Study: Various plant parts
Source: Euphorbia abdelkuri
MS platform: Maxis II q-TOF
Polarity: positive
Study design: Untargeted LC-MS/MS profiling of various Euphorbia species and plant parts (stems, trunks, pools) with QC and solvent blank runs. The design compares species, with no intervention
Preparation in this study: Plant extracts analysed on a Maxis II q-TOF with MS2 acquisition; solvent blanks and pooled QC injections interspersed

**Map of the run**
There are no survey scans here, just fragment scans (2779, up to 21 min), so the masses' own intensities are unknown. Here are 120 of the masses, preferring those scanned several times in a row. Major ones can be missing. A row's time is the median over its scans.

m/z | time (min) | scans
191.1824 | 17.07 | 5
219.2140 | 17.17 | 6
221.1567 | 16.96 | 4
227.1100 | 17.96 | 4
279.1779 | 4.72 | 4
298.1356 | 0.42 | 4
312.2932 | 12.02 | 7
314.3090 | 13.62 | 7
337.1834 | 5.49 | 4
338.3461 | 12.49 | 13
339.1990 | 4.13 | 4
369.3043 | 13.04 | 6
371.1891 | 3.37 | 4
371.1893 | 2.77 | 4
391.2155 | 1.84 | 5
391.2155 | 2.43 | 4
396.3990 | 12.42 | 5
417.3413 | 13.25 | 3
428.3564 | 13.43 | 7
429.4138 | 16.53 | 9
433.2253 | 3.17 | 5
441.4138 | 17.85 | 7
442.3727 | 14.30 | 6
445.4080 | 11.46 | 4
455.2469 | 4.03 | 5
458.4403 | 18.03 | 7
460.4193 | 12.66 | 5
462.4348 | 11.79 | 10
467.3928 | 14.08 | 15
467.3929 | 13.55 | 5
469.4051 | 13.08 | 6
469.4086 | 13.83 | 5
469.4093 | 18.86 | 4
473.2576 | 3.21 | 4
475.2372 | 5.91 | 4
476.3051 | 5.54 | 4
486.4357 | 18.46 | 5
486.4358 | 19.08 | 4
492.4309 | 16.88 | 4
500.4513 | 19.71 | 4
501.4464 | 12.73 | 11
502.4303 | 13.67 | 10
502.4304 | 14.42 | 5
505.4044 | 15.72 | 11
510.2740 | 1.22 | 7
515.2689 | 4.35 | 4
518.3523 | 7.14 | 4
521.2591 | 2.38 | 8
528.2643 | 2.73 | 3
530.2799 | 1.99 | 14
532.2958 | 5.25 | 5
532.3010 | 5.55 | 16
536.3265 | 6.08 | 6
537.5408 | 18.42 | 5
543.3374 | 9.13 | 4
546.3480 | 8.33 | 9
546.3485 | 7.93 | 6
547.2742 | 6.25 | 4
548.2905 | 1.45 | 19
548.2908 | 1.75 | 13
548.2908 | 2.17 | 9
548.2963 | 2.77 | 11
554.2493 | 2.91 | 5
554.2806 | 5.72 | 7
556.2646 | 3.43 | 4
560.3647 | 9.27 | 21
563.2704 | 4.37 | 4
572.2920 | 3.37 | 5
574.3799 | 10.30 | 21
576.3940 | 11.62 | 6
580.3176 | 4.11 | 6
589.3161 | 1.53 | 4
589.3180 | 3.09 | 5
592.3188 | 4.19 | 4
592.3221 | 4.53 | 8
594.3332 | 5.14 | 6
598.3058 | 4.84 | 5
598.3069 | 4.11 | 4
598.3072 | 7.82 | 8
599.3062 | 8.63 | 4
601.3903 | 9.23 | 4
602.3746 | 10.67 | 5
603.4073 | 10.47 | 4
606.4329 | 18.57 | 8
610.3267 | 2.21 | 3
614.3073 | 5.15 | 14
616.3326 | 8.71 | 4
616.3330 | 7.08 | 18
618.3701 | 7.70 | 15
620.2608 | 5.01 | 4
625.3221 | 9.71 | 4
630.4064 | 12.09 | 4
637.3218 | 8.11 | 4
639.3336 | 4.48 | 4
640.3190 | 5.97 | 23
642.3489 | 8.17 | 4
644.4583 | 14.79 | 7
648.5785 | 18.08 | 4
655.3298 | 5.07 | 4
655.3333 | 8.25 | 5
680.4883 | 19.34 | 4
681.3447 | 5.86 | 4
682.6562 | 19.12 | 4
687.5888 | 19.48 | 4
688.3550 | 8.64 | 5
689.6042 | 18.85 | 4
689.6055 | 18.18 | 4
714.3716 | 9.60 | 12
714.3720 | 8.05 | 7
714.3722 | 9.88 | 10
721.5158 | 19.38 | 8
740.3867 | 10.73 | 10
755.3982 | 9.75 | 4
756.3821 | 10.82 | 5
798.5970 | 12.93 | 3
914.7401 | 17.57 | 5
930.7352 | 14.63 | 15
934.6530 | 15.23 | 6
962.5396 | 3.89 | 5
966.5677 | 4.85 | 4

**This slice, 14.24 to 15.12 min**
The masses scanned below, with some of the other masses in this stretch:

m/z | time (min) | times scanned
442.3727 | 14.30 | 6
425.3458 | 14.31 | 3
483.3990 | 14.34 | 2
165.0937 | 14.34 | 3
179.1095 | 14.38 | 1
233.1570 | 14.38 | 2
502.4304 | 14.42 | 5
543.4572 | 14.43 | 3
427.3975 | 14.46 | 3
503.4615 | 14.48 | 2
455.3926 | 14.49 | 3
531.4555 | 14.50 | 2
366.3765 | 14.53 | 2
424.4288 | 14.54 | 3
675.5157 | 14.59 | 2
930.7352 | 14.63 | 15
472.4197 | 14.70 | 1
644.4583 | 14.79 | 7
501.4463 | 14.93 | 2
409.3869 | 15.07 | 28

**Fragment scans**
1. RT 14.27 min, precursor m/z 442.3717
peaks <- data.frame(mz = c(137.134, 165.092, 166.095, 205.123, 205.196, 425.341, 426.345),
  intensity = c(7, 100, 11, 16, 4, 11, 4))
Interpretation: [M+NH4]+ of C29H44O2; a weak lead is alpha-Tocotrienol, CC(C)=CCCC(C)=CCCC(C)=CCCC1(C)CCc2c(C)c(O)c(C)c(C)c2O1 or something close to it. Confidence 0.52. Likely class: Prenol lipids.
Chance of each structure for C29H44O2 [M+NH4]+:
  alpha-Tocotrienol, CC(C)=CCCC(C)=CCCC(C)=CCCC1(C)CCc2c(C)c(O)c(C)c(C)c2O1: 0.48
  COc1cc2c(c(C)c1C)OC(C)(CCC=C(C)CCC=C(C)CCC=C(C)C)CC2: 0.03
  other: 0.49
Peak formulas, by exact mass:
  425.341 C29H45O2+ (NH3 lost)
  205.196 C15H25+
  205.123 C13H17O2+
  165.092 C10H13O2+
  137.134 C10H17+

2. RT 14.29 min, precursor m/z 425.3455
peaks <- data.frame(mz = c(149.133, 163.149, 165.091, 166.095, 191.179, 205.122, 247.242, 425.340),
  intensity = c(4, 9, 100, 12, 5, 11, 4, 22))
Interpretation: Elutes with scan 1, and together they fit one molecule, C29H44O2, as [M+NH4]+ there and [M+H]+ here. [M+H]+ of C29H44O2; a weak lead is alpha-Tocotrienol, CC(C)=CCCC(C)=CCCC(C)=CCCC1(C)CCc2c(C)c(O)c(C)c(C)c2O1 or something close to it. Confidence 0.53. Likely class: Prenol lipids.
Chance of each structure for C29H44O2 [M+H]+:
  alpha-Tocotrienol, CC(C)=CCCC(C)=CCCC(C)=CCCC1(C)CCc2c(C)c(O)c(C)c(C)c2O1: 0.37
  C=C(CCC=C(C)CCC=C(C)CCC=C(C)C)CCc1c(C)c(O)c(C)c(C)c1O: 0.08
  COc1cc2c(c(C)c1C)OC(C)(CCC=C(C)CCC=C(C)CCC=C(C)C)CC2: 0.04
  other: 0.51
Peak formulas, by exact mass:
  425.340 C29H45O2+ precursor
  247.242 C18H31+
  205.122 C13H17O2+
  191.179 C14H23+
  165.091 C10H13O2+
  163.149 C12H19+
  149.133 C11H17+

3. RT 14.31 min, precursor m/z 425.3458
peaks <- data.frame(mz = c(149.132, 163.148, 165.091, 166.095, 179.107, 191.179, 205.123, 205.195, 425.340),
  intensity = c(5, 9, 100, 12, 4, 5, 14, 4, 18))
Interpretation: Elutes with scan 1, and together they fit one molecule, C29H44O2, as [M+NH4]+ there and [M+H]+ here. [M+H]+ of C29H44O2; a weak lead is alpha-Tocotrienol, CC(C)=CCCC(C)=CCCC(C)=CCCC1(C)CCc2c(C)c(O)c(C)c(C)c2O1 or something close to it. Confidence 0.53. Likely class: Prenol lipids.
Chance of each structure for C29H44O2 [M+H]+:
  alpha-Tocotrienol, CC(C)=CCCC(C)=CCCC(C)=CCCC1(C)CCc2c(C)c(O)c(C)c(C)c2O1: 0.37
  C=C(CCC=C(C)CCC=C(C)CCC=C(C)C)CCc1c(C)c(O)c(C)c(C)c1O: 0.08
  COc1cc2c(c(C)c1C)OC(C)(CCC=C(C)CCC=C(C)CCC=C(C)C)CC2: 0.04
  other: 0.51
Peak formulas, by exact mass:
  425.340 C29H45O2+ precursor
  205.195 C15H25+
  205.123 C13H17O2+
  191.179 C14H23+
  179.107 C11H15O2+
  165.091 C10H13O2+
  163.148 C12H19+
  149.132 C11H17+

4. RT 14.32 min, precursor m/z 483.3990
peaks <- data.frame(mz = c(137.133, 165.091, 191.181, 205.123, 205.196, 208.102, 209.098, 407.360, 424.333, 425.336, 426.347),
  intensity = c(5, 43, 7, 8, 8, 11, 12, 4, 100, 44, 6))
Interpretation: Best ion formula, uncertain: C31H51N2O2+. Another ion of the same compound would help confirm this. Confidence 0.74.
Peak formulas, by exact mass:
  407.360 C25H47N2O2+ (C6H4 lost)
  209.098 C15H13O+
  205.196 C15H25+
  205.123 C13H17O2+
  191.181 C14H23+
  165.091 C10H13O2+
  137.133 C10H17+

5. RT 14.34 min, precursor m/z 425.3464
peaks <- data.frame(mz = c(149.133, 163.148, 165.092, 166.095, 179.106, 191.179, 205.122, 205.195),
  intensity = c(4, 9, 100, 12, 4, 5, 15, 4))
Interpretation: Appears at about the same time as scan 1, and together they fit one molecule, C29H44O2, as [M+NH4]+ there and [M+H]+ here. [M+H]+ of C29H44O2; a weak lead is alpha-Tocotrienol, CC(C)=CCCC(C)=CCCC(C)=CCCC1(C)CCc2c(C)c(O)c(C)c(C)c2O1 or something close to it. Confidence 0.53. Likely class: Prenol lipids.
Chance of each structure for C29H44O2 [M+H]+:
  alpha-Tocotrienol, CC(C)=CCCC(C)=CCCC(C)=CCCC1(C)CCc2c(C)c(O)c(C)c(C)c2O1: 0.37
  C=C(CCC=C(C)CCC=C(C)CCC=C(C)C)CCc1c(C)c(O)c(C)c(C)c1O: 0.08
  COc1cc2c(c(C)c1C)OC(C)(CCC=C(C)CCC=C(C)CCC=C(C)C)CC2: 0.04
  other: 0.51
Peak formulas, by exact mass:
  205.195 C15H25+
  205.122 C13H17O2+
  191.179 C14H23+
  179.106 C11H15O2+
  165.092 C10H13O2+
  163.148 C12H19+
  149.133 C11H17+

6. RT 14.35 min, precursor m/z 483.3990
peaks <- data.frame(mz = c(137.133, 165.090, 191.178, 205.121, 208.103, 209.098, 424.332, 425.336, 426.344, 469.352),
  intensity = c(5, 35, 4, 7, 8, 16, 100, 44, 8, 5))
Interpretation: Best ion formula, uncertain: C31H51N2O2+. Another ion of the same compound would help confirm this. Confidence 0.69.
Peak formulas, by exact mass:
  205.121 C13H17O2+
  191.178 C14H23+
  165.090 C10H13O2+
  137.133 C10H17+

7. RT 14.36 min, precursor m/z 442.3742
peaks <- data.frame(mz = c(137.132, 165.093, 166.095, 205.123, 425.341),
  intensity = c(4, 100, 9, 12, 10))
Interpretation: Ion formula C29H48NO2+; adduct and structure open. Some main peaks are unassigned, so the spectrum may be mixed.

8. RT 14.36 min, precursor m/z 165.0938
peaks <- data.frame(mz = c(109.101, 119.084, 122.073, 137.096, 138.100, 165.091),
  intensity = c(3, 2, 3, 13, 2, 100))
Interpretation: C10H13O2+; most likely C10H12O2 as [M+H]+. No structure assigned. Confidence 0.79.
Peak formulas, by exact mass:
  165.091 C10H13O2+ precursor
  137.096 C9H13O+ (CO lost)
  119.084 C9H11+ (CH2O2 lost)
  109.101 C8H13+ (C2O2 lost)

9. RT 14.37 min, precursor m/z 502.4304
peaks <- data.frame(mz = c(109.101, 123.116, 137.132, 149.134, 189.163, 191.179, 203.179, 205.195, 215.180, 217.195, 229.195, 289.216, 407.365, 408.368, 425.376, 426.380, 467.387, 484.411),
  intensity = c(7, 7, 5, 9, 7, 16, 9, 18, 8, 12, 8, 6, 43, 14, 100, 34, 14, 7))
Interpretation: C32H56NO3+; most likely C32H52O3 as [M+NH4]+. No structure assigned. A better scan would help confirm this. Confidence 0.89.
Peak formulas, by exact mass:
  484.411 C32H54NO2+ (H2O lost)
  467.387 C32H51O2+ (H2O + NH3 lost)
  425.376 C30H49O+ (C2H7NO2 lost)
  407.365 C30H47+
  289.216 C19H29O2+
  229.195 C17H25+
  217.195 C16H25+
  215.180 C16H23+
  205.195 C15H25+
  203.179 C15H23+
  191.179 C14H23+
  189.163 C14H21+
  149.134 C11H17+
  137.132 C10H17+
  123.116 C9H15+
  109.101 C8H13+

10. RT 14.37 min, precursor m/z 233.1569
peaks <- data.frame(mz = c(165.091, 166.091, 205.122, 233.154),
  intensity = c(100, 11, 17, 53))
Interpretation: C15H21O2+; most likely C15H20O2 as [M+H]+. No structure assigned. Confidence 0.73.
Peak formulas, by exact mass:
  233.154 C15H21O2+ precursor
  205.122 C13H17O2+ (C2H4 lost)
  165.091 C10H13O2+ (C5H8 lost)

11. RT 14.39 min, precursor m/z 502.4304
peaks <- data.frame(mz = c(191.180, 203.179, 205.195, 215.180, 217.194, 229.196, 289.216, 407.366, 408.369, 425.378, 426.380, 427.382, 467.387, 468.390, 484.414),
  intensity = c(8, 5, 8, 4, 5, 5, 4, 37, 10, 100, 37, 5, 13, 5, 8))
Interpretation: C32H56NO3+; most likely C32H52O3 as [M+NH4]+. No structure assigned. A better scan would help confirm this. Confidence 0.90.
Peak formulas, by exact mass:
  484.414 C32H54NO2+ (H2O lost)
  467.387 C32H51O2+ (H2O + NH3 lost)
  425.378 C30H49O+ (C2H7NO2 lost)
  407.366 C30H47+
  289.216 C19H29O2+
  229.196 C17H25+
  217.194 C16H25+
  215.180 C16H23+
  205.195 C15H25+
  203.179 C15H23+
  191.180 C14H23+

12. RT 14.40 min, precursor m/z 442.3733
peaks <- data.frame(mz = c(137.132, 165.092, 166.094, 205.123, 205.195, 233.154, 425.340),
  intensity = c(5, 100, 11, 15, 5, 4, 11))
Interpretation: [M+NH4]+ of C29H44O2; a weak lead is alpha-Tocotrienol, CC(C)=CCCC(C)=CCCC(C)=CCCC1(C)CCc2c(C)c(O)c(C)c(C)c2O1 or something close to it. Confidence 0.52. Likely class: Prenol lipids.
Chance of each structure for C29H44O2 [M+NH4]+:
  alpha-Tocotrienol, CC(C)=CCCC(C)=CCCC(C)=CCCC1(C)CCc2c(C)c(O)c(C)c(C)c2O1: 0.48
  COc1cc2c(c(C)c1C)OC(C)(CCC=C(C)CCC=C(C)CCC=C(C)C)CC2: 0.03
  other: 0.49
Peak formulas, by exact mass:
  425.340 C29H45O2+ (NH3 lost)
  233.154 C15H21O2+
  205.195 C15H25+
  205.123 C13H17O2+
  165.092 C10H13O2+
  137.132 C10H17+

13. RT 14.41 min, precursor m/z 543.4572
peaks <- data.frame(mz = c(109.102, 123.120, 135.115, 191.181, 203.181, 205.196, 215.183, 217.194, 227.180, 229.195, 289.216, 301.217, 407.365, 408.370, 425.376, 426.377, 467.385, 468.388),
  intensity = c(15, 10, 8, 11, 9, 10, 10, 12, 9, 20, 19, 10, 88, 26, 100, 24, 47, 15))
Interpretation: Best ion formula, uncertain: C34H59N2O3+. Another ion of the same compound would help confirm this. Confidence 0.71.
Peak formulas, by exact mass:
  467.385 C32H51O2+ (C2H8N2O lost)
  301.217 C20H29O2+
  289.216 C19H29O2+
  229.195 C17H25+
  227.180 C17H23+
  217.194 C16H25+
  205.196 C15H25+
  203.181 C15H23+
  191.181 C14H23+
  135.115 C10H15+
  109.102 C8H13+

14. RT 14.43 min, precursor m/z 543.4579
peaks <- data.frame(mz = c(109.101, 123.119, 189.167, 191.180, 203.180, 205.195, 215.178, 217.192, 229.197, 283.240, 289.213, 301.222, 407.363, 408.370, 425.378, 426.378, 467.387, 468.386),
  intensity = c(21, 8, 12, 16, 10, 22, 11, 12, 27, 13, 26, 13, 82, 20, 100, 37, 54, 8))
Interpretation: Best ion formula, uncertain: C34H59N2O3+. Another ion of the same compound would help confirm this. Confidence 0.83.
Peak formulas, by exact mass:
  468.386 C31H50NO2+ (C3H9NO lost)
  467.387 C32H51O2+ (C2H8N2O lost)
  289.213 C19H29O2+
  229.197 C17H25+
  215.178 C16H23+
  205.195 C15H25+
  203.180 C15H23+
  191.180 C14H23+
  109.101 C8H13+

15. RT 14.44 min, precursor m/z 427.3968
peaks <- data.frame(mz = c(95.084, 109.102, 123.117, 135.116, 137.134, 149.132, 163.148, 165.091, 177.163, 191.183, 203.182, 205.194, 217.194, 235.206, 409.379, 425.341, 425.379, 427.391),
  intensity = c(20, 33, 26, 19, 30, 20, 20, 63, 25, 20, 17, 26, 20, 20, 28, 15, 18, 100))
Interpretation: C30H51O+; most likely C30H50O as [M+H]+. No structure assigned. Confidence 0.71. Likely class: Prenol lipids.
Peak formulas, by exact mass:
  427.391 C30H51O+ precursor
  409.379 C30H49+ (H2O lost)
  235.206 C16H27O+
  217.194 C16H25+
  205.194 C15H25+
  177.163 C13H21+
  163.148 C12H19+
  149.132 C11H17+
  137.134 C10H17+
  135.116 C10H15+
  123.117 C9H15+
  109.102 C8H13+
  95.084 C7H11+

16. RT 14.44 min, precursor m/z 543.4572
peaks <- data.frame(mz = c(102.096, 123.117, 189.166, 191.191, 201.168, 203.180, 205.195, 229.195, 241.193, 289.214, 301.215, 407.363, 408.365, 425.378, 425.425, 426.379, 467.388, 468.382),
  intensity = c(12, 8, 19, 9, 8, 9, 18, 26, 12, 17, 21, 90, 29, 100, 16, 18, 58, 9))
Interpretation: Best ion formula, uncertain: C34H59N2O3+. Another ion of the same compound would help confirm this. Confidence 0.76.
Peak formulas, by exact mass:
  468.382 C31H50NO2+ (C3H9NO lost)
  467.388 C32H51O2+ (C2H8N2O lost)
  425.378 C30H49O+
  301.215 C20H29O2+
  289.214 C19H29O2+
  229.195 C17H25+
  205.195 C15H25+
  203.180 C15H23+
  123.117 C9H15+

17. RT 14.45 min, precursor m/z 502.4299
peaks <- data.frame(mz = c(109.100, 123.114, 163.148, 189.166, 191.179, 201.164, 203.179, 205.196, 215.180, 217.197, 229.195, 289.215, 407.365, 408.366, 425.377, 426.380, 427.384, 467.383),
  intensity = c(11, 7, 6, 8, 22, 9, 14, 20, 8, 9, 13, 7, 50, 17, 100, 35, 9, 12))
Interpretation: Tentative formulas, best first: C32H56NO3+ 0.31. Low-mass fragments fit 163.148 C12H19+.

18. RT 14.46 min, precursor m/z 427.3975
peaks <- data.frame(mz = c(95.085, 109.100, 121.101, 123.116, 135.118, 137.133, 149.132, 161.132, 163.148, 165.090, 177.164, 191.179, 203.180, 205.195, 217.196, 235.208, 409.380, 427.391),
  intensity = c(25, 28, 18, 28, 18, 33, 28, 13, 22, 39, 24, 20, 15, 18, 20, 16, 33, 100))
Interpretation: C30H51O+; most likely C30H50O as [M+H]+. No structure assigned. Confidence 0.73. Likely class: Prenol lipids.
Peak formulas, by exact mass:
  427.391 C30H51O+ precursor
  409.380 C30H49+ (H2O lost)
  217.196 C16H25+
  205.195 C15H25+
  203.180 C15H23+
  191.179 C14H23+
  177.164 C13H21+
  163.148 C12H19+
  161.132 C12H17+
  149.132 C11H17+
  137.133 C10H17+
  135.118 C10H15+
  123.116 C9H15+
  121.101 C9H13+
  109.100 C8H13+
  95.085 C7H11+

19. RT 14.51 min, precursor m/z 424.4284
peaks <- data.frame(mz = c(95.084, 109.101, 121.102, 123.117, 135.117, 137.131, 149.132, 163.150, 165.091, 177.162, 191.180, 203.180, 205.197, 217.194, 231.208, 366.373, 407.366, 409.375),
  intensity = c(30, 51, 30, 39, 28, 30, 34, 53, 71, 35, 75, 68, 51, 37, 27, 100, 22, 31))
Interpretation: Tentative formulas, best first: C26H54N3O+ 0.10. Low-mass fragments fit 163.150 C12H19+, 135.117 C10H15+, 121.102 C9H13+.

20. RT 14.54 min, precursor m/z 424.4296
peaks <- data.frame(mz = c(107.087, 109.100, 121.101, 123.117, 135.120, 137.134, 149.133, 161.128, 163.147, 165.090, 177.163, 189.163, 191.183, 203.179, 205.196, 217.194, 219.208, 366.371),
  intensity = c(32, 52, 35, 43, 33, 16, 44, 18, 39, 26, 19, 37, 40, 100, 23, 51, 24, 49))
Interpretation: Low-mass fragments fit 149.133 C11H17+, 123.117 C9H15+, 107.087 C8H11+.

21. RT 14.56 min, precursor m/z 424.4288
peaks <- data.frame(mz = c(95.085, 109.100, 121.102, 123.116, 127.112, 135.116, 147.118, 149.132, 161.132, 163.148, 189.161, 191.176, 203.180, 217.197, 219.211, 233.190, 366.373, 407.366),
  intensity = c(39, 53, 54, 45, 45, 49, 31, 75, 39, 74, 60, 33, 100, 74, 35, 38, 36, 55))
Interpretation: Low-mass fragments fit 163.148 C12H19+, 121.102 C9H13+.

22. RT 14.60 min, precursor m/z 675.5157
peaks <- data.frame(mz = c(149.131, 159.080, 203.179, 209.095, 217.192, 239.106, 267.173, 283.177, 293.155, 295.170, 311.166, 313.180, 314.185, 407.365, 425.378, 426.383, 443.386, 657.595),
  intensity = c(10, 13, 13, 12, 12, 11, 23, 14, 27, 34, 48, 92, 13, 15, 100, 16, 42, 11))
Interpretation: Tentative formulas, best first: C41H71O7+ 0.30.

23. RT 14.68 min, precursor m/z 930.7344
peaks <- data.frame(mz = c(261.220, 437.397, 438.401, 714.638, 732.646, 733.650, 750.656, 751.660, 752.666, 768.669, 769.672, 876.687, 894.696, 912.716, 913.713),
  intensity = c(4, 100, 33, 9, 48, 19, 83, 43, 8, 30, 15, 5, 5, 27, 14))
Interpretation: Neutral losses: NH3 to 913.713, H2O to 912.716.

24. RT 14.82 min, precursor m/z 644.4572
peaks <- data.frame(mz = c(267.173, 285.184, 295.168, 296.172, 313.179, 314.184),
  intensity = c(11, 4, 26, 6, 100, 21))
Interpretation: Tentative formulas, best first: C31H66NO12+ 0.20.

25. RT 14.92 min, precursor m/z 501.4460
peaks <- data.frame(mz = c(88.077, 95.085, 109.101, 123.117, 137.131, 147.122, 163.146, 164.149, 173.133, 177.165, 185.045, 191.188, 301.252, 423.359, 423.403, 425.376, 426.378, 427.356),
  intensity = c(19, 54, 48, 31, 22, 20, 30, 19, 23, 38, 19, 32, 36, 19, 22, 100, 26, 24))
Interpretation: Low-mass fragments fit 123.117 C9H15+, 109.101 C8H13+, 88.077 C4H10NO+.

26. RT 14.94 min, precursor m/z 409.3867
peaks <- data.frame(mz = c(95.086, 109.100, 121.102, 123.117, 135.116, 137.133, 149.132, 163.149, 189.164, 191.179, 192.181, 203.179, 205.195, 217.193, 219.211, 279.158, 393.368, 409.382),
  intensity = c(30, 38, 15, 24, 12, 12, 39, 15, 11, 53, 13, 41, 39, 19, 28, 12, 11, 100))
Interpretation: Formula only (level 4): ion C30H49+; adduct uncertain.
Peak formulas, by exact mass:
  409.382 C30H49+ precursor
  219.211 C16H27+
  217.193 C16H25+
  205.195 C15H25+
  203.179 C15H23+
  191.179 C14H23+
  189.164 C14H21+
  163.149 C12H19+
  149.132 C11H17+
  137.133 C10H17+
  135.116 C10H15+
  123.117 C9H15+
  121.102 C9H13+
  109.100 C8H13+
  95.086 C7H11+

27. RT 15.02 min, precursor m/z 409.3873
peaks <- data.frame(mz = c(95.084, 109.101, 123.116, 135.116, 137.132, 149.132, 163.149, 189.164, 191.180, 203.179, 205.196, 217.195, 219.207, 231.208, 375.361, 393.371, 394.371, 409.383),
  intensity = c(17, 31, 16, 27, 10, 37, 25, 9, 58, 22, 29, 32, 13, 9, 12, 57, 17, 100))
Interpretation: Ion formula C30H49+; adduct and structure open. Confidence 1.00.
Peak formulas, by exact mass:
  409.383 C30H49+ precursor
  231.208 C17H27+
  217.195 C16H25+
  205.196 C15H25+
  203.179 C15H23+
  191.180 C14H23+
  189.164 C14H21+
  163.149 C12H19+
  149.132 C11H17+
  137.132 C10H17+
  135.116 C10H15+
  123.116 C9H15+
  109.101 C8H13+
  95.084 C7H11+

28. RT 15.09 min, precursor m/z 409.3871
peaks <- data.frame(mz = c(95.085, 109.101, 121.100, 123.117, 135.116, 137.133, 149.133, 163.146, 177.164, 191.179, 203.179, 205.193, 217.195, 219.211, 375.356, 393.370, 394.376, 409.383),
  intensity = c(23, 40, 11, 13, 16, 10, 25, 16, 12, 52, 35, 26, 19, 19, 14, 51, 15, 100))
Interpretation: Ion formula C30H49+; adduct and structure open. Confidence 1.00.
Peak formulas, by exact mass:
  409.383 C30H49+ precursor
  219.211 C16H27+
  217.195 C16H25+
  205.193 C15H25+
  203.179 C15H23+
  191.179 C14H23+
  177.164 C13H21+
  163.146 C12H19+
  149.133 C11H17+
  137.133 C10H17+
  135.116 C10H15+
  123.117 C9H15+
  121.100 C9H13+
  109.101 C8H13+
  95.085 C7H11+

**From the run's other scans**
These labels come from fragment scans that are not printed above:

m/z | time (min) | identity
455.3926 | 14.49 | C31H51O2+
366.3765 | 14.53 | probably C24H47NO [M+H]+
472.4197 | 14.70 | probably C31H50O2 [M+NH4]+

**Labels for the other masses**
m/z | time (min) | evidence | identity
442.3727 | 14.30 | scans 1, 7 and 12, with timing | probably [M+NH4]+ of the molecule that gives 425.3458 (tentatively alpha-Tocotrienol or an isomer)
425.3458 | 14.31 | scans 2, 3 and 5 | tentatively alpha-Tocotrienol or an isomer, C29H44O2 [M+H]+
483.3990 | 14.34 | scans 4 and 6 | tentatively C31H51N2O2+
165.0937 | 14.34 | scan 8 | probably C10H12O2 [M+H]+
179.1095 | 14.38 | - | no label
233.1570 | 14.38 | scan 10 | probably C15H20O2 [M+H]+
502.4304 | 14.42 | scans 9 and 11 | probably C32H52O3 [M+NH4]+
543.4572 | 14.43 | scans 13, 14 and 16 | tentatively C34H59N2O3+
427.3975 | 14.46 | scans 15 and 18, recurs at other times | probably C30H50O [M+H]+ (perhaps background, or a peak's tail)
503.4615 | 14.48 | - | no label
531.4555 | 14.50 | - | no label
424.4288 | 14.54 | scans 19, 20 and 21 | no label
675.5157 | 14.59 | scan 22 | no label
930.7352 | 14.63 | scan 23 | no label
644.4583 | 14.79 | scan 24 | no label
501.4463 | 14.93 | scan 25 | no label
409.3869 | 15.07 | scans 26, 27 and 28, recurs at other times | C30H49+ (perhaps background, or a peak's tail)

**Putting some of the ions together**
- At 14.31 min, 2 masses probably come from one molecule, tentatively alpha-Tocotrienol or an isomer (C29H44O2): 425.3458 [M+H]+ and 442.3727 [M+NH4]+.